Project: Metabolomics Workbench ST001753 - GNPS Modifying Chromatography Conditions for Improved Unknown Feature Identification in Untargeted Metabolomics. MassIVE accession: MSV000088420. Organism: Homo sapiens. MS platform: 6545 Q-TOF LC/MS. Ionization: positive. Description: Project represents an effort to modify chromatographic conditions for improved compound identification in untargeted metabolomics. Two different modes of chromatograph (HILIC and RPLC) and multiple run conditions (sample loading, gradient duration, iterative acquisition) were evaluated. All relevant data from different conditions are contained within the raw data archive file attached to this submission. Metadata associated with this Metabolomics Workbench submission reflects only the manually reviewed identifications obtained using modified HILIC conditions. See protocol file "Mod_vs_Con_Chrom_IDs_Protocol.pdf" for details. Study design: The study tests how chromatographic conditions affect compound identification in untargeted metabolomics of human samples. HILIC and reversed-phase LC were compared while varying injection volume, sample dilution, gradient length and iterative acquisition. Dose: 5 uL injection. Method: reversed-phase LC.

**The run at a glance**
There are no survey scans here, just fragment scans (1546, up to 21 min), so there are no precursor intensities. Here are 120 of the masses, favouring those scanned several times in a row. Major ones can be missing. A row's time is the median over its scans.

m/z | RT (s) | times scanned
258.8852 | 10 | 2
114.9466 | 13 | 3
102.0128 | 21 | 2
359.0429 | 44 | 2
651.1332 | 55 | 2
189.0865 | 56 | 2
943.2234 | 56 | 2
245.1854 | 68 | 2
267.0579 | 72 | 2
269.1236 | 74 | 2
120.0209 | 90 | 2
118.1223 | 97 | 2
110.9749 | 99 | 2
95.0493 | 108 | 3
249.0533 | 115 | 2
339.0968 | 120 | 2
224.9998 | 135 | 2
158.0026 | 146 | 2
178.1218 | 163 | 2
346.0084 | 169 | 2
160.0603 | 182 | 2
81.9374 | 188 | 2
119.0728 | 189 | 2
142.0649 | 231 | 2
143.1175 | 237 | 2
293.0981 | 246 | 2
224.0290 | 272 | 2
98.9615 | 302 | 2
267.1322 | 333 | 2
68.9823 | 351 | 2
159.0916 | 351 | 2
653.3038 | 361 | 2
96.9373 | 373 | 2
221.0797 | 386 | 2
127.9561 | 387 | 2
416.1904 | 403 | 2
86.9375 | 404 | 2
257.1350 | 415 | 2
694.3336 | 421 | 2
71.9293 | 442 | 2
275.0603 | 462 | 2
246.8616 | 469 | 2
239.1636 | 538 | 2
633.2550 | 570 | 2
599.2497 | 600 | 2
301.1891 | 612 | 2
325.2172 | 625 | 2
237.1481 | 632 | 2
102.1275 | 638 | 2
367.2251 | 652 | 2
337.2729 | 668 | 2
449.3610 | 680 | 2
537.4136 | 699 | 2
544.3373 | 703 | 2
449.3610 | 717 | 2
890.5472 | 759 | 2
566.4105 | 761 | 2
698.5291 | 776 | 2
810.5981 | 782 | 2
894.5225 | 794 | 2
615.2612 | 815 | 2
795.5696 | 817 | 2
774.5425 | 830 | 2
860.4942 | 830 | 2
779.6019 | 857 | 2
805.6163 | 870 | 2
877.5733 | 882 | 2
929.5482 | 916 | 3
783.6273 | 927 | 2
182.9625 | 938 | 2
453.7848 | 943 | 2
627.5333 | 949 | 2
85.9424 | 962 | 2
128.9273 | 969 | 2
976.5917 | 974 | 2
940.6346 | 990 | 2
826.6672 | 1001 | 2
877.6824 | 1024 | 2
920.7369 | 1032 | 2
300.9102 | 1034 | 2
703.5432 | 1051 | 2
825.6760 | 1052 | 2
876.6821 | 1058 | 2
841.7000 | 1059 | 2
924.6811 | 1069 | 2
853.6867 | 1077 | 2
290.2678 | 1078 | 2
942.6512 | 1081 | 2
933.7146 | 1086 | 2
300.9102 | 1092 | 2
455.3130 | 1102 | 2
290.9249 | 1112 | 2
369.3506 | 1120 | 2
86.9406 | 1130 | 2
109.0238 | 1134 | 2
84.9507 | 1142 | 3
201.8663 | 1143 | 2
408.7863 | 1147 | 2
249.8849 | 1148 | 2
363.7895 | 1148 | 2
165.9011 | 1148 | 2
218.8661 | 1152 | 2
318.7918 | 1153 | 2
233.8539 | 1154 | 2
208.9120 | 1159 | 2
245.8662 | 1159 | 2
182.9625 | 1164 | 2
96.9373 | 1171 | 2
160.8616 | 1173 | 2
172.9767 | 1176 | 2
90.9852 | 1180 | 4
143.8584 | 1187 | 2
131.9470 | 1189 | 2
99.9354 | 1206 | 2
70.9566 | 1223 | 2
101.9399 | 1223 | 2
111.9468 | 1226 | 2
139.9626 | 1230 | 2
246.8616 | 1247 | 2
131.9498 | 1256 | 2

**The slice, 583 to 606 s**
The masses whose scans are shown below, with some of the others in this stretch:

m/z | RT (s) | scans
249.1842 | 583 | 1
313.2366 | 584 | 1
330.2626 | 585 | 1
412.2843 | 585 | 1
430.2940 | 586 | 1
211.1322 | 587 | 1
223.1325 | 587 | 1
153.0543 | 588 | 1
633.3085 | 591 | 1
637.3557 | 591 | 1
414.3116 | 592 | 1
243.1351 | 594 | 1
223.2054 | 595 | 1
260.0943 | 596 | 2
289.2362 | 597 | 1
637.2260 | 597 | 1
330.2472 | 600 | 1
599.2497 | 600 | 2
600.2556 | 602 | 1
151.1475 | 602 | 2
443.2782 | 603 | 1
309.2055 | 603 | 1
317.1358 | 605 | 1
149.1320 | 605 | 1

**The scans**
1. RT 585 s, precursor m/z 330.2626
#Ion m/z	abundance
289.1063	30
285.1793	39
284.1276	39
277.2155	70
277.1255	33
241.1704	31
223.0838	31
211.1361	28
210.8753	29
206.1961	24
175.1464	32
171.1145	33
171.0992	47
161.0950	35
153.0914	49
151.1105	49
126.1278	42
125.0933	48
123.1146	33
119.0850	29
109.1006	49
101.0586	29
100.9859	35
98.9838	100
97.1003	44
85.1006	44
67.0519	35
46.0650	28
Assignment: Low-mass fragments fit 126.1278 C8H16N+, 119.0850 C9H11+, 109.1006 C8H13+, 97.1003 C7H13+, 85.1006 C6H13+, 46.0650 C2H8N+.

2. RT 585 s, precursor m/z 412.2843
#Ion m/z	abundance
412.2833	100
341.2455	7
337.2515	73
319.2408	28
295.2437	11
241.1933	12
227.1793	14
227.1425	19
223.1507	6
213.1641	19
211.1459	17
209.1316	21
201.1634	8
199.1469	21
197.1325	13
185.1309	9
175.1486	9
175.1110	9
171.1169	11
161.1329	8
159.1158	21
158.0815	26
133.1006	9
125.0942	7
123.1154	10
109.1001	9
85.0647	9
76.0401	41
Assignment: Likely formula C26H41NO5 ([M+H-2H2O]+, ion C26H38NO3+). (p = 0.87). Class: Steroids and steroid derivatives.
Annotated peaks:
  412.2833 = precursor
  341.2455 = C23H33O2+
  337.2515 = C24H33O+
  319.2408 = C24H31+
  241.1933 = C18H25+
  227.1793 = C17H23+
  227.1425 = C16H19O+
  213.1641 = C16H21+
  211.1459 = C16H19+
  209.1316 = C16H17+
  201.1634 = C15H21+
  199.1469 = C15H19+
  197.1325 = C15H17+
  185.1309 = C14H17+
  175.1110 = C12H15O+
  171.1169 = C13H15+
  159.1158 = C12H15+
  133.1006 = C10H13+
  125.0942 = C8H13O+
  123.1154 = C9H15+
  109.1001 = C8H13+
  85.0647 = C5H9O+

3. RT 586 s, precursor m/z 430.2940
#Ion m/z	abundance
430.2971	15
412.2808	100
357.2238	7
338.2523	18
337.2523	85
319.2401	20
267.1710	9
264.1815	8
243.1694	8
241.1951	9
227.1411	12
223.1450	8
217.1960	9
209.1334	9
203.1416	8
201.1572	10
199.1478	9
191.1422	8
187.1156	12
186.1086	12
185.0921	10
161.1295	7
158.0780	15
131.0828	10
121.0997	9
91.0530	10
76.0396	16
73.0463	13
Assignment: Appears at about the same time as scan 2, and together they fit one molecule, C26H41NO5, as [M+H-2H2O]+ there and [M+H-H2O]+ here. The ion is then C26H40NO4+.
Annotated peaks:
  430.2971 = precursor
  412.2808 = C26H38NO3+
  337.2523 = C24H33O+
  319.2401 = C24H31+
  267.1710 = C19H23O+
  241.1951 = C18H25+
  227.1411 = C16H19O+
  203.1416 = C14H19O+
  199.1478 = C15H19+
  191.1422 = C13H19O+
  121.0997 = C9H13+
  91.0530 = C7H7+
  76.0396 = C2H6NO2+

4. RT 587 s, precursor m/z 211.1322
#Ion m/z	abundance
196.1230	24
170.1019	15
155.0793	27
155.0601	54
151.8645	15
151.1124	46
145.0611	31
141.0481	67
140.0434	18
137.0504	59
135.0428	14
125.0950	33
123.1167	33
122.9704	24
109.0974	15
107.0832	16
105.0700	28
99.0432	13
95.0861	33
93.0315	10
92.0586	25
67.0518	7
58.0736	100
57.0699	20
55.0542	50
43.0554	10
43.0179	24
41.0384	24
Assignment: Ion formula probably C12H19O3+. Some main peaks are unassigned, so the spectrum may be mixed.

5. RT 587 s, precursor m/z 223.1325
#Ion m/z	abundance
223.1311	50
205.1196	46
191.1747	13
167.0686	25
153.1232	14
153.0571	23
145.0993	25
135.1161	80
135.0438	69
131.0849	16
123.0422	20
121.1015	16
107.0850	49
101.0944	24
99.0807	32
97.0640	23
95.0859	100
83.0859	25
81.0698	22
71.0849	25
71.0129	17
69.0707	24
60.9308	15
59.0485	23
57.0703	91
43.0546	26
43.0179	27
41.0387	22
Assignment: Ion formula C13H19O3+; adduct and structure open. (p = 0.98).
Annotated peaks:
  223.1311 = precursor
  205.1196 = C13H17O2+
  167.0686 = C9H11O3+
  145.0993 = C11H13+
  135.1161 = C10H15+
  135.0438 = C8H7O2+
  131.0849 = C10H11+
  123.0422 = C7H7O2+
  121.1015 = C9H13+
  107.0850 = C8H11+
  101.0944 = C6H13O+
  99.0807 = C6H11O+
  97.0640 = C6H9O+
  95.0859 = C7H11+
  83.0859 = C6H11+
  81.0698 = C6H9+
  71.0849 = C5H11+
  71.0129 = C3H3O2+
  59.0485 = C3H7O+
  57.0703 = C4H9+
  43.0546 = C3H7+
  43.0179 = C2H3O+
  41.0387 = C3H5+

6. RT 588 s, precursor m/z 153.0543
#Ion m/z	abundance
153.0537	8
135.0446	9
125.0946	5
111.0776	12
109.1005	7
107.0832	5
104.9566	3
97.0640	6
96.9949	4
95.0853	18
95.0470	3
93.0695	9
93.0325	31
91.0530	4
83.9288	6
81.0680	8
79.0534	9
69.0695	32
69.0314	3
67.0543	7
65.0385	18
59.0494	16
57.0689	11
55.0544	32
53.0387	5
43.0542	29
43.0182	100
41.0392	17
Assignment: Ion formula probably C8H9O3+. Possibly formed in the source. (p = 0.85).
Annotated peaks:
  153.0537 = precursor
  97.0640 = C6H9O+
  93.0325 = C6H5O+
  91.0530 = C7H7+
  79.0534 = C6H7+
  69.0695 = C5H9+
  67.0543 = C5H7+
  65.0385 = C5H5+
  55.0544 = C4H7+
  53.0387 = C4H5+
  43.0182 = C2H3O+
  41.0392 = C3H5+

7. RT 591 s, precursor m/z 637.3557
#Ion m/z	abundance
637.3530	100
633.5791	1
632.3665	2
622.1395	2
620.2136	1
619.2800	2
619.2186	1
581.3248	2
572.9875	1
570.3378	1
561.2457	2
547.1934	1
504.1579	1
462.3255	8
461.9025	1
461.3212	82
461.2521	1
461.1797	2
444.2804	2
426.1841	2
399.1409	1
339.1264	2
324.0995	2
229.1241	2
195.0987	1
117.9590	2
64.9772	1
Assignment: Ion formula probably C32H54NaO11+. (p = 0.89). Class: Steroids and steroid derivatives.
Annotated peaks:
  637.3530 = precursor
  461.3212 = C26H46NaO5+

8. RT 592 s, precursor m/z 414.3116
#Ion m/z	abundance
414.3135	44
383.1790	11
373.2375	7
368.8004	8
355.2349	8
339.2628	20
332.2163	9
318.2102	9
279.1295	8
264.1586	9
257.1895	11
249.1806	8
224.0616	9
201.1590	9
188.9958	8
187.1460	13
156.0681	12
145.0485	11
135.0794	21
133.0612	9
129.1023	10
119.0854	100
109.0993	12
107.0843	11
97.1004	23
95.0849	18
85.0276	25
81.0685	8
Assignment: Low-mass fragments fit 129.1023 C6H13N2O+, 119.0854 C9H11+, 97.1004 C7H13+, 95.0849 C7H11+, 85.0276 C4H5O2+. Tentative formulas, best first: C25H40N3O2+ 0.24.

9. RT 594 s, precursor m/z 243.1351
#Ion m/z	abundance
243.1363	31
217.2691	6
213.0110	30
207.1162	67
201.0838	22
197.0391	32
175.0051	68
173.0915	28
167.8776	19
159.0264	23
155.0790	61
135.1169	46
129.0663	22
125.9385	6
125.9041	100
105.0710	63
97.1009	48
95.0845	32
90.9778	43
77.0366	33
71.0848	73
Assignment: Low-mass fragments fit 135.1169 C10H15+, 97.1009 C7H13+, 95.0845 C7H11+, 71.0848 C5H11+.

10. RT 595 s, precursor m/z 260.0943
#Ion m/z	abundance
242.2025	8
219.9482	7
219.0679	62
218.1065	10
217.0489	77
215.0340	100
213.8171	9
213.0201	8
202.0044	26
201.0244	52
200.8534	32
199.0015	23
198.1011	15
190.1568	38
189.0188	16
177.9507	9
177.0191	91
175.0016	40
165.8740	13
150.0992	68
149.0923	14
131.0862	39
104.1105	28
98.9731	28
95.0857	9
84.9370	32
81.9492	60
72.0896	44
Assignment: Neutral losses: C2H7N to 215.0340. Low-mass fragments fit 95.0857 C7H11+.

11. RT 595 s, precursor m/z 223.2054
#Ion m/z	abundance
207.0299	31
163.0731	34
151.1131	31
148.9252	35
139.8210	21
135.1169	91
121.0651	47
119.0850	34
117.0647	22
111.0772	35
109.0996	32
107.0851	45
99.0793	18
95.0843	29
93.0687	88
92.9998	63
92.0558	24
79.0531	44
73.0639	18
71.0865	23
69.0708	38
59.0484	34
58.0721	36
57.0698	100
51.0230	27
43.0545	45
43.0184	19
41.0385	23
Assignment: Ion formula C15H27O+; adduct and structure open. (p = 0.99).
Possible structures for C15H26O [M+H]+ (probability):
  Guaiol(-), CC1CCC(C(C)(C)O)CC2=C1CCC2C, p=25%
  Bisabolol, CC(C)=CCCC(C)(O)C1CC=C(C)CC1, p=20%
  Globulol, CC1CCC2C1C1C(CCC2(C)O)C1(C)C, p=19%
  none of these, p=36%
Annotated peaks:
  135.1169 = C10H15+
  119.0850 = C9H11+
  109.0996 = C8H13+
  107.0851 = C8H11+
  99.0793 = C6H11O+
  95.0843 = C7H11+
  93.0687 = C7H9+
  79.0531 = C6H7+
  73.0639 = C4H9O+
  59.0484 = C3H7O+
  57.0698 = C4H9+
  51.0230 = C4H3+
  43.0545 = C3H7+
  43.0184 = C2H3O+
  41.0385 = C3H5+

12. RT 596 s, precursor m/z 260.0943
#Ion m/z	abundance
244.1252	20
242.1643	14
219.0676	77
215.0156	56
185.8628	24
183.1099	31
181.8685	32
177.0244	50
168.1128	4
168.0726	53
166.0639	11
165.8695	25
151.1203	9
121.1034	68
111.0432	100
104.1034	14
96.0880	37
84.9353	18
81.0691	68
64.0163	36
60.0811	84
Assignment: Low-mass fragments fit 81.0691 C6H9+, 60.0811 C3H10N+. Tentative formulas, best first: C11H18NO4S+ 0.16.

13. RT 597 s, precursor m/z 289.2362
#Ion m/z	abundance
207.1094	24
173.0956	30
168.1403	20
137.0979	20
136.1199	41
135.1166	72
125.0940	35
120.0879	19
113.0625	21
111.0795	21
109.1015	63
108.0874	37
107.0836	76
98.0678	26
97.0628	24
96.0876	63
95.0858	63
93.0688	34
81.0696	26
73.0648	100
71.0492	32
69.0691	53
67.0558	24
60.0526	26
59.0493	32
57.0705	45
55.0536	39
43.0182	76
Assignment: Low-mass fragments fit 81.0696 C6H9+, 69.0691 C5H9+, 59.0493 C3H7O+, 57.0705 C4H9+, 55.0536 C4H7+, 43.0182 C2H3O+.

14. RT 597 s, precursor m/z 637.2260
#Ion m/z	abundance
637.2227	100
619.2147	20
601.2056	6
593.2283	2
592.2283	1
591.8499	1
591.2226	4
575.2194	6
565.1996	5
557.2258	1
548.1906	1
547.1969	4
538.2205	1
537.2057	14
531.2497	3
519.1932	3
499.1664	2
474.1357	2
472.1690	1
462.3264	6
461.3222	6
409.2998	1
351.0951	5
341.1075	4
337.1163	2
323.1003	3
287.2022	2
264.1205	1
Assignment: Likely formula C33H34N4O8 ([M+Na]+, ion C33H34N4NaO8+). Another ion of the same compound would help confirm this. (p = 0.82).
Annotated peaks:
  637.2227 = precursor
  619.2147 = C33H32N4NaO7+
  565.1996 = C30H30N4NaO6+
  547.1969 = C32H27N4O5+
  538.2205 = C31H33NNaO6+
  537.2057 = C29H30N4NaO5+
  499.1664 = C28H28NaO7+

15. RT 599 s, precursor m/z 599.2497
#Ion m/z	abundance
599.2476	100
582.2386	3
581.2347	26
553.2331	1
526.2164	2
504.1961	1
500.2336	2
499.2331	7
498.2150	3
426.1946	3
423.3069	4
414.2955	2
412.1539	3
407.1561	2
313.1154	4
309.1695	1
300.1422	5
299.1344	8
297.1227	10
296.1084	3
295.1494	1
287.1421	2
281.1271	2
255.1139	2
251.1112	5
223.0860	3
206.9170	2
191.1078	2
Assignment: Ion formula probably C33H35N4O7+. (p = 0.82).
Annotated peaks:
  599.2476 = precursor
  581.2347 = C33H33N4O6+
  526.2164 = C32H32NO6+
  504.1961 = C29H30NO7+
  499.2331 = C29H31N4O4+
  498.2150 = C30H30N2O5+•
  426.1946 = C30H24N3+
  412.1539 = C26H22NO4+
  313.1154 = C17H17N2O4+
  300.1422 = C14H22NO6+
  299.1344 = C12H19N4O5+
  297.1227 = C17H17N2O3+
  296.1084 = C12H16N4O5+•
  295.1494 = C11H23N2O7+
  287.1421 = C21H19O+
  281.1271 = C17H17N2O2+
  255.1139 = C20H15+
  223.0860 = C14H11N2O+

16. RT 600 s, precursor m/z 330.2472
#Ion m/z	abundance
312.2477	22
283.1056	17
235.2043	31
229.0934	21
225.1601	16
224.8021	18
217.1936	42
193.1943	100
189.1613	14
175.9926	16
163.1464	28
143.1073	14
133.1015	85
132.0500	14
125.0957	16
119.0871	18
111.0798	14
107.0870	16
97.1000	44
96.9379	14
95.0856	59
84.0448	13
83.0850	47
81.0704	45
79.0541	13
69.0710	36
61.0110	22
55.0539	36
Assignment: Low-mass fragments fit 97.1000 C7H13+, 95.0856 C7H11+, 84.0448 C4H6NO+, 83.0850 C6H11+, 81.0704 C6H9+, 79.0541 C6H7+, 55.0539 C4H7+. Tentative formulas, best first: C18H36NO2S+ 0.21.

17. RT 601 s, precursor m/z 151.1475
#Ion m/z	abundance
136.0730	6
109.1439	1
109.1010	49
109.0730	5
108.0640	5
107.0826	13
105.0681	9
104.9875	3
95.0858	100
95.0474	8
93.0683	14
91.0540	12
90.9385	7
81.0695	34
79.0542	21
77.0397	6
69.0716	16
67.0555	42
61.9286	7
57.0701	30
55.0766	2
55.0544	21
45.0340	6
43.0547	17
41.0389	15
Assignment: Ion formula C11H19+; adduct and structure open. (p = 1.00).
Annotated peaks:
  109.1010 = C8H13+
  95.0858 = C7H11+
  93.0683 = C7H9+
  81.0695 = C6H9+
  79.0542 = C6H7+
  57.0701 = C4H9+
  55.0544 = C4H7+
  43.0547 = C3H7+
  41.0389 = C3H5+

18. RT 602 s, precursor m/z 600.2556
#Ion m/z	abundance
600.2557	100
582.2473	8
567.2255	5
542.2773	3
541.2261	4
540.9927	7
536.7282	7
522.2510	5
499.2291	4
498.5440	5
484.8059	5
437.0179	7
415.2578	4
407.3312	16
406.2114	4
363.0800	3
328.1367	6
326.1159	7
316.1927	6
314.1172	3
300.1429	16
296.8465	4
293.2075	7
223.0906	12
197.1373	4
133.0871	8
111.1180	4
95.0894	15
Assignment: Ion formula probably C33H35N4O7+. The selected precursor is its M+1 isotope peak.

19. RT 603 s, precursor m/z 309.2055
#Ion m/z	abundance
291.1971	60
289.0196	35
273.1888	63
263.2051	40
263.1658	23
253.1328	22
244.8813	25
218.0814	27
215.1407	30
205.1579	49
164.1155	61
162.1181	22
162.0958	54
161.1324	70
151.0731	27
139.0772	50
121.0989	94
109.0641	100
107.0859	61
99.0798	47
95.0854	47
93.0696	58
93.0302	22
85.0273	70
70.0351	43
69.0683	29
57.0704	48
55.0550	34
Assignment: Ion formula C18H29O4+; adduct and structure open.

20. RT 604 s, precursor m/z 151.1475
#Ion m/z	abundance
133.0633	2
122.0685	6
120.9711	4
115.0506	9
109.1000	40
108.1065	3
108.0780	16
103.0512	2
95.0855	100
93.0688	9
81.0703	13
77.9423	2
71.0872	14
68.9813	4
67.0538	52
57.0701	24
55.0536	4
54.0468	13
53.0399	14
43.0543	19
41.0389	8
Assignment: Ion formula C11H19+; adduct and structure open. (p = 0.99).
Annotated peaks:
  109.1000 = C8H13+
  95.0855 = C7H11+
  93.0688 = C7H9+
  81.0703 = C6H9+
  67.0538 = C5H7+
  57.0701 = C4H9+
  43.0543 = C3H7+
  41.0389 = C3H5+

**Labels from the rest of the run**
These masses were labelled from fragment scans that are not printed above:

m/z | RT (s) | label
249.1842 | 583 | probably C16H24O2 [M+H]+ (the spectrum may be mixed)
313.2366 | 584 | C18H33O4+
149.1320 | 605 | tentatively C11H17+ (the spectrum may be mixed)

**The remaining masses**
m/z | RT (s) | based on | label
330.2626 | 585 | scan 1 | no label
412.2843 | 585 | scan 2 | probably C26H41NO5 [M+H-2H2O]+
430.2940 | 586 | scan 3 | C26H40NO4+
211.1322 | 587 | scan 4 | tentatively C12H19O3+ (the spectrum may be mixed)
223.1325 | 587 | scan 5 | C13H19O3+
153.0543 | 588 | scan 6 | tentatively C8H9O3+
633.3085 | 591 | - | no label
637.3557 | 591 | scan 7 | tentatively C32H54NaO11+
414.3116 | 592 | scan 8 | no label
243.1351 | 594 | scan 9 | no label
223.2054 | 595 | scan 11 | C15H27O+
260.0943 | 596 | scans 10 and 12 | no label
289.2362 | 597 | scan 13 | no label
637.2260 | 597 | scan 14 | probably C33H34N4O8 [M+Na]+
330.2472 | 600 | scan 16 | no label
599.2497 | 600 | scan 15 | tentatively C33H35N4O7+
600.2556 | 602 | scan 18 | perhaps an isotope peak of C33H35N4O7+
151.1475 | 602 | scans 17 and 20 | C11H19+
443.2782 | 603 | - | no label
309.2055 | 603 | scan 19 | probably C18H29O4+
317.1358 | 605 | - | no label